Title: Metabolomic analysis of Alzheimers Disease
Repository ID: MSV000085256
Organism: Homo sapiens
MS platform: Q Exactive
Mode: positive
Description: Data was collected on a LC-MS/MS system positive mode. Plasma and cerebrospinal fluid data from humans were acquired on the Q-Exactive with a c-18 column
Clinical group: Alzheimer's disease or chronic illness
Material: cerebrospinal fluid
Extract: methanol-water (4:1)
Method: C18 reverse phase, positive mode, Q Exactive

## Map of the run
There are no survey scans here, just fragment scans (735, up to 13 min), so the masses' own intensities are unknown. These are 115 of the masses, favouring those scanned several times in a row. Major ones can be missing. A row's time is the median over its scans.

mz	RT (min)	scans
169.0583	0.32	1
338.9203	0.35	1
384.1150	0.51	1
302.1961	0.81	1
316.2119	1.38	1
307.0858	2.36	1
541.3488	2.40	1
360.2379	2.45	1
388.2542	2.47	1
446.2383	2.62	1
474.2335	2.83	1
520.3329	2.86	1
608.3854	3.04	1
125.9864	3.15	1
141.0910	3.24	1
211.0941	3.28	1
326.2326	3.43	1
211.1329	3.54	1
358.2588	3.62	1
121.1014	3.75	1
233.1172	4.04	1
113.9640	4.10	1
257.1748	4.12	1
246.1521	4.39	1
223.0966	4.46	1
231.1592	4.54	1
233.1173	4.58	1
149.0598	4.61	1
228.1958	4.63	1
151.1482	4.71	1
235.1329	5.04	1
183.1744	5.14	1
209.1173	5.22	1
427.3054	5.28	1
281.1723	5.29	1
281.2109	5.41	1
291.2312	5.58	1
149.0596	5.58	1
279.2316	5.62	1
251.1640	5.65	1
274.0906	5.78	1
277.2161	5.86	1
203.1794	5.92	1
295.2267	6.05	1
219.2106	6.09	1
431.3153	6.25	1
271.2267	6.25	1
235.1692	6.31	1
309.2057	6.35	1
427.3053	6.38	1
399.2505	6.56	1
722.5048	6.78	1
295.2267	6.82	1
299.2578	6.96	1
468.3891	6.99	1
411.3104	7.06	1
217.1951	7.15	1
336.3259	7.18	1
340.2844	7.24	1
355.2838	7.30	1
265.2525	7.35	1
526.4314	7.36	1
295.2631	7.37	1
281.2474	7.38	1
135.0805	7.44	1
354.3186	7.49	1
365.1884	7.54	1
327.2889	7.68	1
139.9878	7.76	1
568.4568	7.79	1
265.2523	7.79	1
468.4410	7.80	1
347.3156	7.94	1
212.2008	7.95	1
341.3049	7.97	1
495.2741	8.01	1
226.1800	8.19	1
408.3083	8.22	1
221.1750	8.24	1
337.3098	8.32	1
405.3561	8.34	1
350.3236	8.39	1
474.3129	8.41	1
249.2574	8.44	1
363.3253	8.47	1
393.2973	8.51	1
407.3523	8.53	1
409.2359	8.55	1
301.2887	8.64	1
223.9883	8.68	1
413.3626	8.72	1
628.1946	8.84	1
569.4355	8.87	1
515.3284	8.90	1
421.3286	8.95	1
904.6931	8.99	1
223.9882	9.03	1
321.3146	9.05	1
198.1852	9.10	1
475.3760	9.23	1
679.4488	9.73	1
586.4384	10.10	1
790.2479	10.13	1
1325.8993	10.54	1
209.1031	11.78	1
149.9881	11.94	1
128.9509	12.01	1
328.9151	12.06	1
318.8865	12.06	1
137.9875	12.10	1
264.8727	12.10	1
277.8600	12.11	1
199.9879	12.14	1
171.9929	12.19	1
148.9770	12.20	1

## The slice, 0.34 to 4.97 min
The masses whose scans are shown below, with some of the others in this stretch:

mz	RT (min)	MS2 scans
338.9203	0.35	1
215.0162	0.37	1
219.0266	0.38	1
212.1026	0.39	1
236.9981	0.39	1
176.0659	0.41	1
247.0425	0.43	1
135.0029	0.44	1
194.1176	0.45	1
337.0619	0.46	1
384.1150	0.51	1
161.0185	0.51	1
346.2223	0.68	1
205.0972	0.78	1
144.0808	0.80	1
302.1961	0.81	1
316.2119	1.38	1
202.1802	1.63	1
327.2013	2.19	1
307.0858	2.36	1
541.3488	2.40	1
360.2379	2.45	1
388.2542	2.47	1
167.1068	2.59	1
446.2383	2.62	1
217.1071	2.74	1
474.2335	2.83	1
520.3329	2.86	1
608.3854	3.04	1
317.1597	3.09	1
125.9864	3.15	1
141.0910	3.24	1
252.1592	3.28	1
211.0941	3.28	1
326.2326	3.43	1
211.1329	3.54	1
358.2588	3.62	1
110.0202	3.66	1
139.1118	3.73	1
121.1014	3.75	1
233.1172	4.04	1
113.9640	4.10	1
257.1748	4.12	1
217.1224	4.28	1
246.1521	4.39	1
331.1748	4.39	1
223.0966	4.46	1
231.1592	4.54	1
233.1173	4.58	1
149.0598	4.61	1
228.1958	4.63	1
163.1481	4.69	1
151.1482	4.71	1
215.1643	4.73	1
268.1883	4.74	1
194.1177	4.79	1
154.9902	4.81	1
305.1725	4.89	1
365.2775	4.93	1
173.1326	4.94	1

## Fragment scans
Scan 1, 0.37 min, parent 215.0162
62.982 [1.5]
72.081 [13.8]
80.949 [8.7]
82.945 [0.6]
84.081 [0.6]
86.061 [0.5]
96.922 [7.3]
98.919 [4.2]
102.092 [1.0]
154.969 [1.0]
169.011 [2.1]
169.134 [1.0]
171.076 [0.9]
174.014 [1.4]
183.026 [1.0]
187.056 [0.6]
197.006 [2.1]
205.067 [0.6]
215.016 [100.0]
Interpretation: Composition C6H8NaO7+; not identified further.

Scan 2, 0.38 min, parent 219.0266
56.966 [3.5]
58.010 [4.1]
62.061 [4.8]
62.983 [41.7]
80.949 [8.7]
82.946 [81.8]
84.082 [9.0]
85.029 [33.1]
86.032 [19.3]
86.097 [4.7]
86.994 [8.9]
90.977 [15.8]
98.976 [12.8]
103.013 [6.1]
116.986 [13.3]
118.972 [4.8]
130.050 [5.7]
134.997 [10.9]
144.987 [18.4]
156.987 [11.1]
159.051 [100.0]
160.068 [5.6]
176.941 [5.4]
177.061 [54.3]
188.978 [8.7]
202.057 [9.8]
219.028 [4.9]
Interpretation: Low-mass fragments fit 130.050 C5H8NO3+, 85.029 C4H5O2+.

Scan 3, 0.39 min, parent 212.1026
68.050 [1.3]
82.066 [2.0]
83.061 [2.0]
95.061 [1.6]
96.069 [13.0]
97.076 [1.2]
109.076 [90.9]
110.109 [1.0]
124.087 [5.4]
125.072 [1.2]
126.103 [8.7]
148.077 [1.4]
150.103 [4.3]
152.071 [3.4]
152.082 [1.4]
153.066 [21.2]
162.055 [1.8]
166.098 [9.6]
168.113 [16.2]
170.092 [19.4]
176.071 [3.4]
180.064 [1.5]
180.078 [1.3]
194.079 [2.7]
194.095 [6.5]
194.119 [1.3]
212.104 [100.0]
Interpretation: Likely N-Acetyl-3-methylhistidine, CC(=O)NC(Cc1cncn1C)C(=O)O (C9H13N3O3, [M+H]+). Confidence 0.71.
Structure candidates for C9H13N3O3 [M+H]+, most likely first:
N-Acetyl-3-methylhistidine, CC(=O)NC(Cc1cncn1C)C(=O)O, p=71%
N-Acetyl-1-methyl-histidine, CC(=O)NC(Cc1cn(C)cn1)C(=O)O, p=7%
something else, p=22%
Peak formulas, by exact mass:
109.076: C6H9N2+
124.087: C6H10N3+ loss of C3H4O3
126.103: C6H12N3+ loss of C3H2O3
150.103: C8H12N3+ loss of CH2O3
153.066: C7H9N2O2+ loss of C2H5NO
166.098: C8H12N3O+ loss of CH2O2
168.113: C8H14N3O+ loss of CO2
170.092: C7H12N3O2+ loss of C2H2O
212.104: precursor

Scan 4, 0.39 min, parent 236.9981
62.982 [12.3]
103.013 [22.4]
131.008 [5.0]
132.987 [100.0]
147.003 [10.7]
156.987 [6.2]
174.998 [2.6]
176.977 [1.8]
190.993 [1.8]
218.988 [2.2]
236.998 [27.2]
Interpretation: Candidate ion formulas, none certain: C7H10O5PS+ 0.18.

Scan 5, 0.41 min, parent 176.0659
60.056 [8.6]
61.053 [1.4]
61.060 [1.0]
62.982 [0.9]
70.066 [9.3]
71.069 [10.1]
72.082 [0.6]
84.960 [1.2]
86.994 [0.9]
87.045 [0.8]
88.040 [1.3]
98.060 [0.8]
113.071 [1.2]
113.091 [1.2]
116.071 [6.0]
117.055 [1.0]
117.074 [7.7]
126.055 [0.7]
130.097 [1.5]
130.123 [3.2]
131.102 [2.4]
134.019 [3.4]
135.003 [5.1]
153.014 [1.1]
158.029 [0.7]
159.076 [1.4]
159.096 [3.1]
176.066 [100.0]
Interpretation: Mass differences fit C3H6 to 134.019. Low-mass fragments fit 113.071 C5H9N2O+, 98.060 C5H8NO+, 88.040 C3H6NO2+.

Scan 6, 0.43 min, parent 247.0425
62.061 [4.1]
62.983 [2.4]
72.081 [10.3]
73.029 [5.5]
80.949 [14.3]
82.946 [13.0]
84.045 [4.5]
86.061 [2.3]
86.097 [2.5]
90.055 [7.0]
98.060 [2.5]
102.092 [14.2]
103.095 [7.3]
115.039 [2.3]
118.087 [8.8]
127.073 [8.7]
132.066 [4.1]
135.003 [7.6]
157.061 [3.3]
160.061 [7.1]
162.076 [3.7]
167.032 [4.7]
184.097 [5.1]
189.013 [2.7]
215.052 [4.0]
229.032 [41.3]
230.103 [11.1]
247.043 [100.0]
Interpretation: Composition C7H12NaO8+; not identified further. A better scan would help confirm this.

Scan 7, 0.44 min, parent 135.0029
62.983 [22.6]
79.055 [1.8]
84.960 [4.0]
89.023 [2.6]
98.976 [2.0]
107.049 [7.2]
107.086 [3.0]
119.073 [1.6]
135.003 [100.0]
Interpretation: No confident match or formula.

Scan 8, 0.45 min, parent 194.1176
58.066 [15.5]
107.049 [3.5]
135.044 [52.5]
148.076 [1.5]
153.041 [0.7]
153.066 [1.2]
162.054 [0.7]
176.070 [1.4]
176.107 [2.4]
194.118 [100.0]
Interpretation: Tentatively (4-carboxyphenyl)methyl-trimethylazanium, C[N+](C)(C)Cc1ccc(C(=O)O)cc1 (C11H16NO2, [M]+). Confidence 0.58.
Structure candidates for C11H16NO2 [M]+, most likely first:
(4-carboxyphenyl)methyl-trimethylazanium, C[N+](C)(C)Cc1ccc(C(=O)O)cc1, p=58%
(3-carboxyphenyl)methyl-trimethylazanium, C[N+](C)(C)Cc1cccc(C(=O)O)c1, p=6%
something else, p=36%
Peak formulas, by exact mass:
58.066: C3H8N+
107.049: C7H7O+ loss of C4H9NO
135.044: C8H7O2+ loss of C3H9N
176.107: C11H14NO+ loss of H2O
194.118: precursor

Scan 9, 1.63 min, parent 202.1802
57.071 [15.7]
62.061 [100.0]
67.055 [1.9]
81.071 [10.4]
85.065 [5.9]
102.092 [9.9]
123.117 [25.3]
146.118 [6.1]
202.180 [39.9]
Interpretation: Likely 4-Hydroxy-1-(2-hydroxyethyl)-2,2,6,6-tetramethylpiperidine, CC1(C)CC(O)CC(C)(C)N1CCO (C11H23NO2, [M+H]+). Confidence 0.85.
Structure candidates for C11H23NO2 [M+H]+, most likely first:
4-Hydroxy-1-(2-hydroxyethyl)-2,2,6,6-tetramethylpiperidine, CC1(C)CC(O)CC(C)(C)N1CCO, p=85%
something else, p=15%
Peak formulas, by exact mass:
57.071: C4H9+
62.061: C2H8NO+
81.071: C6H9+
85.065: C5H9O+
102.092: C5H12NO+
123.117: C9H15+
146.118: C7H16NO2+ loss of C4H8
202.180: precursor

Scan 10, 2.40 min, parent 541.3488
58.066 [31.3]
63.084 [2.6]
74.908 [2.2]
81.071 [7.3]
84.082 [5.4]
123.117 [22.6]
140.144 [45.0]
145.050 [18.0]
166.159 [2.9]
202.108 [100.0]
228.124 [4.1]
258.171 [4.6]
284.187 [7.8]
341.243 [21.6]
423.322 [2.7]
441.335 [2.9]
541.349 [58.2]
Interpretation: Best ion formula, uncertain: C28H49N2O8+. Confidence 0.51.
Peak formulas, by exact mass:
58.066: C3H8N+
81.071: C6H9+
84.082: C5H10N+
123.117: C9H15+
140.144: C9H18N+
145.050: C6H9O4+
202.108: C9H16NO4+
228.124: C11H18NO4+
258.171: C13H24NO4+
284.187: C15H26NO4+
541.349: precursor

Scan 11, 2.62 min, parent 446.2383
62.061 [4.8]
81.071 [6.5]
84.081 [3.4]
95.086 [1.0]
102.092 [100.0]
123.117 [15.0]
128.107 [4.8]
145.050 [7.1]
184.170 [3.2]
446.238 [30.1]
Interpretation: Best ion formula, uncertain: C21H36NO9+. Confidence 0.52.
Structure candidates for C21H35NO9 [M+H]+, most likely first:
CC1(C)CC(OC(=O)CCC(=O)OCCOC(=O)CCC(=O)O)CC(C)(C)N1CCO (in silico), p=21%
something else, p=79%
Peak formulas, by exact mass:
62.061: C2H8NO+
81.071: C6H9+
102.092: C5H12NO+
123.117: C9H15+
128.107: C7H14NO+
145.050: C6H9O4+
446.238: precursor

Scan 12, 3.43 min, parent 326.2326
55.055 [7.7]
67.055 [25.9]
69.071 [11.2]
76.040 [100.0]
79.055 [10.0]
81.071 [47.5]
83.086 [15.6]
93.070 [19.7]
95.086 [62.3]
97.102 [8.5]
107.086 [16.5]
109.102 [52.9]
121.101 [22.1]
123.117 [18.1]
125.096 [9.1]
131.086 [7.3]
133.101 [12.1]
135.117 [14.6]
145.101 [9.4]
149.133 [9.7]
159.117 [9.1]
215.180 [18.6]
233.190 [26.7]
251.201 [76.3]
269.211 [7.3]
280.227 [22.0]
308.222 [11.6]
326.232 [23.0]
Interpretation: A weak lead: FA 16:2;O amide of glycine, C18H31NO4, [M+H]+. Confidence 0.70.
Peak formulas, by exact mass:
55.055: C4H7+
67.055: C5H7+
69.071: C5H9+
76.040: C2H6NO2+
79.055: C6H7+
81.071: C6H9+
83.086: C6H11+
93.070: C7H9+
95.086: C7H11+
97.102: C7H13+
107.086: C8H11+
109.102: C8H13+
121.101: C9H13+
123.117: C9H15+
125.096: C8H13O+
131.086: C10H11+
133.101: C10H13+
135.117: C10H15+
145.101: C11H13+
149.133: C11H17+
159.117: C12H15+
215.180: C16H23+
233.190: C16H25O+ loss of C2H7NO3
251.201: C16H27O2+ loss of C2H5NO2
269.211: C16H29O3+ loss of C2H3NO
308.222: C18H30NO3+ loss of H2O
326.232: precursor

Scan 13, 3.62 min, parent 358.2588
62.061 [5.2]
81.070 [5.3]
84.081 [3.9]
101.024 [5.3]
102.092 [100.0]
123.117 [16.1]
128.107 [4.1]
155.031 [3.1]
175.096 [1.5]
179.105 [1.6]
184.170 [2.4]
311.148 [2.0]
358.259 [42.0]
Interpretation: Best ion formula, uncertain: C19H36NO5+. Confidence 0.61.
Structure candidates for C19H35NO5 [M+H]+, most likely first:
CCCCOC(=O)CCC(=O)OC1CC(C)(C)N(CCO)C(C)(C)C1 (in silico), p=12%
something else, p=88%
Peak formulas, by exact mass:
62.061: C2H8NO+
81.070: C6H9+
101.024: C4H5O3+
102.092: C5H12NO+
123.117: C9H15+
128.107: C7H14NO+
358.259: precursor

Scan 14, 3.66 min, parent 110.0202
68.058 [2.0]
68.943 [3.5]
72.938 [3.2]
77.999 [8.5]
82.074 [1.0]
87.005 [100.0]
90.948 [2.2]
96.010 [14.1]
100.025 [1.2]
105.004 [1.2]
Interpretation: Likely inorganic or metal-containing ion. Confidence 0.92.

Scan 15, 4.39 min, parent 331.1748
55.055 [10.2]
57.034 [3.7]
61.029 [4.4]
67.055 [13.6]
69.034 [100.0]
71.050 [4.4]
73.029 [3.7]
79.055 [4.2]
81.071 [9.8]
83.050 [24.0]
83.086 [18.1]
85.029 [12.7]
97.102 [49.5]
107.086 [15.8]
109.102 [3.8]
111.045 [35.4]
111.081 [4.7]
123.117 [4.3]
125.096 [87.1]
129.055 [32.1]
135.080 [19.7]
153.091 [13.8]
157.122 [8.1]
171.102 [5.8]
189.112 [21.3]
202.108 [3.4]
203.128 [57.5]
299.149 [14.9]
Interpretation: Ion C16H27O7+, likely [M+H]+ of C16H26O7; structure open. Confidence 0.88.
Structure candidates for C16H26O7 [M+H]+, most likely first:
COC(=O)CCCCCCCC(=O)OC1COC2C(O)COC12 (in silico), p=19%
something else, p=81%
Peak formulas, by exact mass:
55.055: C4H7+
61.029: C2H5O2+
67.055: C5H7+
69.034: C4H5O+
71.050: C4H7O+
79.055: C6H7+
81.071: C6H9+
83.050: C5H7O+
83.086: C6H11+
85.029: C4H5O2+
97.102: C7H13+
107.086: C8H11+
111.045: C6H7O2+
111.081: C7H11O+
123.117: C9H15+
125.096: C8H13O+
129.055: C6H9O3+
135.080: C9H11O+
153.091: C9H13O2+
157.122: C9H17O2+
171.102: C9H15O3+
189.112: C9H17O4+
203.128: C10H19O4+
299.149: C15H23O6+ loss of CH4O

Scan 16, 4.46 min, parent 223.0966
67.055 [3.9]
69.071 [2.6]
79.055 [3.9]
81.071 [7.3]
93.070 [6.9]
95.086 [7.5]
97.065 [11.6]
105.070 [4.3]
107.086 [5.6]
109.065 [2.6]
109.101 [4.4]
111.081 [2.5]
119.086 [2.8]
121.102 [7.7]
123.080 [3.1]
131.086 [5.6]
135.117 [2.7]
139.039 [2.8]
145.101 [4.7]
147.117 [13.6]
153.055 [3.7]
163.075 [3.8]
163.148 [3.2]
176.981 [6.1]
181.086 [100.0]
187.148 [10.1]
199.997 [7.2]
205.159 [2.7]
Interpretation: Ion C12H15O4+, likely [M+H]+ of C12H14O4; structure open. Confidence 0.77.
Peak formulas, by exact mass:
81.071: C6H9+
93.070: C7H9+
95.086: C7H11+
97.065: C6H9O+
105.070: C8H9+
107.086: C8H11+
109.101: C8H13+
121.102: C9H13+
131.086: C10H11+ loss of C2H4O4
145.101: C11H13+ loss of CH2O4
181.086: C10H13O3+ loss of C2H2O

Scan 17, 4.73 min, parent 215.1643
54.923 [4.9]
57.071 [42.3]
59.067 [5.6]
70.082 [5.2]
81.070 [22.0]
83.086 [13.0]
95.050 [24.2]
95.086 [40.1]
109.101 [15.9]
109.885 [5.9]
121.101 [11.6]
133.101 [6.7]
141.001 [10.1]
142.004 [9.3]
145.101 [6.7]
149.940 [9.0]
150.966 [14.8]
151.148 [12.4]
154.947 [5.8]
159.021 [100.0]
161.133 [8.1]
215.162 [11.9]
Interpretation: Best ion formula, uncertain: C12H23O3+. This spectrum alone may not be enough to confirm it. Confidence 0.84.
Peak formulas, by exact mass:
57.071: C4H9+
81.070: C6H9+
83.086: C6H11+
95.050: C6H7O+
95.086: C7H11+
109.101: C8H13+
121.101: C9H13+
133.101: C10H13+
145.101: C11H13+
151.148: C11H19+ loss of CH2O2 + H2O
161.133: C12H17+ loss of 3 H2O
215.162: precursor

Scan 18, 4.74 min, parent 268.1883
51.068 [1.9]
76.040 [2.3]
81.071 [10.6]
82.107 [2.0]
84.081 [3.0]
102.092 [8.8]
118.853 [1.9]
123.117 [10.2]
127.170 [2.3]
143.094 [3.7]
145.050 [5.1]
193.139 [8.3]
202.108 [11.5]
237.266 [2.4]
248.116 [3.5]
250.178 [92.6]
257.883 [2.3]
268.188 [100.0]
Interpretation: Candidate ion formulas, none certain: C13H27NNaO3+ 0.29. Mass differences fit H2O to 250.178. Low-mass fragments fit 102.092 C5H12NO+.

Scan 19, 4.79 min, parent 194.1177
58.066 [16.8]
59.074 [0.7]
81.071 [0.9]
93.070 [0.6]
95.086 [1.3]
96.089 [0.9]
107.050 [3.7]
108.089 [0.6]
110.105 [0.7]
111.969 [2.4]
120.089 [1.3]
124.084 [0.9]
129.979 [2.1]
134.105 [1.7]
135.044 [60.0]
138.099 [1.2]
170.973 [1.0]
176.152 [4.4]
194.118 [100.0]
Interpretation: Tentatively (4-carboxyphenyl)methyl-trimethylazanium, C[N+](C)(C)Cc1ccc(C(=O)O)cc1 (C11H16NO2, [M]+). Confidence 0.57.
Structure candidates for C11H16NO2 [M]+, most likely first:
(4-carboxyphenyl)methyl-trimethylazanium, C[N+](C)(C)Cc1ccc(C(=O)O)cc1, p=57%
(3-carboxyphenyl)methyl-trimethylazanium, C[N+](C)(C)Cc1cccc(C(=O)O)c1, p=6%
something else, p=37%
Peak formulas, by exact mass:
58.066: C3H8N+
107.050: C7H7O+ loss of C4H9NO
135.044: C8H7O2+ loss of C3H9N
194.118: precursor

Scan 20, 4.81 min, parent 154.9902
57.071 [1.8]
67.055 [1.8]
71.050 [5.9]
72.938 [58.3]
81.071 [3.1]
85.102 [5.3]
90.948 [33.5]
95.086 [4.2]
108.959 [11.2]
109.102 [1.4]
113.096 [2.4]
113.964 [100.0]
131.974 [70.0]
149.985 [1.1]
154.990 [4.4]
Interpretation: Likely inorganic or metal-containing ion. Confidence 0.80.

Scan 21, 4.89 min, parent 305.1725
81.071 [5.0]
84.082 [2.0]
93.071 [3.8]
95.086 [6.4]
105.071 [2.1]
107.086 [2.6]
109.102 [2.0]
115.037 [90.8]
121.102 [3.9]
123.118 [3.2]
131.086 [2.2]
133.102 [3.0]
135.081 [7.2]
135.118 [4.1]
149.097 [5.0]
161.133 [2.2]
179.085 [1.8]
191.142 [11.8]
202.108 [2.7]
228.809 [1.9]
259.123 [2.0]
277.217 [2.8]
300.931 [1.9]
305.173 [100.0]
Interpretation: Best ion formula, uncertain: C16H26NaO4+. Confidence 0.71.
Peak formulas, by exact mass:
81.071: C6H9+
93.071: C7H9+
95.086: C7H11+
115.037: C3H8NaO3+
121.102: C9H13+
135.081: C9H11O+
135.118: C10H15+
149.097: C10H13O+
305.173: precursor

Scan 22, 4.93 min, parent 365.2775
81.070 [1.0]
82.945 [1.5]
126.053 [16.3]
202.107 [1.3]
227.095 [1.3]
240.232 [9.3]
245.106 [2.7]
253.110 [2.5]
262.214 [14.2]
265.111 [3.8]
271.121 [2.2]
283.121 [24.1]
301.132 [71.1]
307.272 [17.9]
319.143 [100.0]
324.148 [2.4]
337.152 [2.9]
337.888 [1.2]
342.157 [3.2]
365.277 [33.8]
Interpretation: Best ion formula, uncertain: C19H38N2NaO3+. This spectrum alone may not be enough to confirm it. Some main peaks are unassigned, so the spectrum may be mixed.

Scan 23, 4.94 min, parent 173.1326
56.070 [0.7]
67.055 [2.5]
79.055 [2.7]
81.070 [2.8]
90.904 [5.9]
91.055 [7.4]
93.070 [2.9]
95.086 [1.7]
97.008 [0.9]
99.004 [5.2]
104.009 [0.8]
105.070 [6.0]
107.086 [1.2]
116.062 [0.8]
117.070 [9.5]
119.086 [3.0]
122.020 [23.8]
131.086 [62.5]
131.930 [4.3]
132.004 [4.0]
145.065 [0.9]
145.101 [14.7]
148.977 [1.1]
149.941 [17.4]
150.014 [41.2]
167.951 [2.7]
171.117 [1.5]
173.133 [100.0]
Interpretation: Composition C13H17+; not identified further. Confidence 0.95.
Structure candidates for C13H18O [M+H-H2O]+, most likely first:
1,4,4-trimethyl-2,3-dihydronaphthalen-1-ol, CC1(C)CCC(C)(O)c2ccccc21, p=9%
2-(5,6,7,8-tetrahydronaphthalen-2-yl)propan-2-ol, CC(C)(O)c1ccc2c(c1)CCCC2, p=4%
2-(5,6,7,8-tetrahydronaphthalen-1-yl)propan-2-ol, CC(C)(O)c1cccc2c1CCCC2, p=3%
something else, p=84%
Peak formulas, by exact mass:
79.055: C6H7+ loss of C7H10
81.070: C6H9+ loss of C7H8
91.055: C7H7+ loss of C6H10
93.070: C7H9+ loss of C6H8
105.070: C8H9+ loss of C5H8
117.070: C9H9+ loss of C4H8
119.086: C9H11+ loss of C4H6
131.086: C10H11+ loss of C3H6
145.101: C11H13+ loss of C2H4
173.133: precursor

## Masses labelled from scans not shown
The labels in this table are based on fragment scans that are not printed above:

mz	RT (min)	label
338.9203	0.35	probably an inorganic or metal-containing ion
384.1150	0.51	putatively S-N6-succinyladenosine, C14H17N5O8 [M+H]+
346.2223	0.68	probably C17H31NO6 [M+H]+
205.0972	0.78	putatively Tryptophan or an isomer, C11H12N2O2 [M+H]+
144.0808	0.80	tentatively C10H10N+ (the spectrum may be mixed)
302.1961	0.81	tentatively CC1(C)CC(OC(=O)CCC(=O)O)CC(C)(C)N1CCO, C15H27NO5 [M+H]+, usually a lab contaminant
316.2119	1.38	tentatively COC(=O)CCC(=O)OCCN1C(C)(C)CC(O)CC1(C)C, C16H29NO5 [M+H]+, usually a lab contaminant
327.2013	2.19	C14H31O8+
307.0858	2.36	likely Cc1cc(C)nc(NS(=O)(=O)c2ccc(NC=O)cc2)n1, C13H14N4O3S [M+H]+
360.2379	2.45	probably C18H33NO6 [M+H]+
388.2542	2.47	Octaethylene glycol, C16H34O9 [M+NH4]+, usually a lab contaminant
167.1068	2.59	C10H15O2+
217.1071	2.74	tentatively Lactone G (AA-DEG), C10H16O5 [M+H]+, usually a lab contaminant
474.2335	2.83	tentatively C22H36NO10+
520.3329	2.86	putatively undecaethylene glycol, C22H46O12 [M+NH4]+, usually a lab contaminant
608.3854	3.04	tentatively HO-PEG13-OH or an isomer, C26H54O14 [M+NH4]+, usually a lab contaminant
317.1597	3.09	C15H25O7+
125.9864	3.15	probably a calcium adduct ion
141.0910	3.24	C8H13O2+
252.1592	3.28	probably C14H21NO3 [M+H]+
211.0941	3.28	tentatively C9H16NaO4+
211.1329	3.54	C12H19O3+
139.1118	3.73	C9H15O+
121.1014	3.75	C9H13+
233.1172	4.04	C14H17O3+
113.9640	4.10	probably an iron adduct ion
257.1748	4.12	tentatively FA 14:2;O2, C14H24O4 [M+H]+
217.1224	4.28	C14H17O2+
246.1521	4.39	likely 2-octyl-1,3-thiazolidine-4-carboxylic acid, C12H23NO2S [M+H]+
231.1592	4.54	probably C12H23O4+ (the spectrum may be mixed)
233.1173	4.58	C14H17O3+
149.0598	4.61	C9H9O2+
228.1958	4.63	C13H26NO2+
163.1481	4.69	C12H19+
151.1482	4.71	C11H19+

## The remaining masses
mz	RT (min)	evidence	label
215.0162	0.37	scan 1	probably C6H8NaO7+
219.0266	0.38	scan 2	no label
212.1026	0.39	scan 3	likely N-Acetyl-3-methylhistidine, C9H13N3O3 [M+H]+
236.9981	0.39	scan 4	no label
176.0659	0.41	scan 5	no label
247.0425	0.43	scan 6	probably C7H12NaO8+
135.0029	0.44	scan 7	no label
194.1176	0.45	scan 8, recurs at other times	tentatively (4-carboxyphenyl)methyl-trimethylazanium, C11H16NO2 [M]+, usually a lab contaminant (perhaps background, or a peak's tail)
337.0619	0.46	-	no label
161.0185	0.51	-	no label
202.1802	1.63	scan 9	likely 4-Hydroxy-1-(2-hydroxyethyl)-2,2,6,6-tetramethylpiperidine, C11H23NO2 [M+H]+, usually a lab contaminant
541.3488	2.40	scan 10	tentatively C28H49N2O8+
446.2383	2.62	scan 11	tentatively C21H36NO9+
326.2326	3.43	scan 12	tentatively FA 16:2;O amide of glycine, C18H31NO4 [M+H]+
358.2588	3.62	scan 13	tentatively C19H36NO5+
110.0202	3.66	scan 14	probably an inorganic or metal-containing ion
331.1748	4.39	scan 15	probably C16H26O7 [M+H]+
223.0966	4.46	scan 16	probably C12H14O4 [M+H]+
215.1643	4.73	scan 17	tentatively C12H23O3+
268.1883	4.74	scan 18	no label
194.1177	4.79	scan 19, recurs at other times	tentatively (4-carboxyphenyl)methyl-trimethylazanium, C11H16NO2 [M]+, usually a lab contaminant (perhaps background, or a peak's tail)
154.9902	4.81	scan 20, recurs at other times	probably an inorganic or metal-containing ion (perhaps background, or a peak's tail)
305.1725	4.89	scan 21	tentatively C16H26NaO4+
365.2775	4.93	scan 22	tentatively C19H38N2NaO3+ (the spectrum may be mixed)
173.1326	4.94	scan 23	C13H17+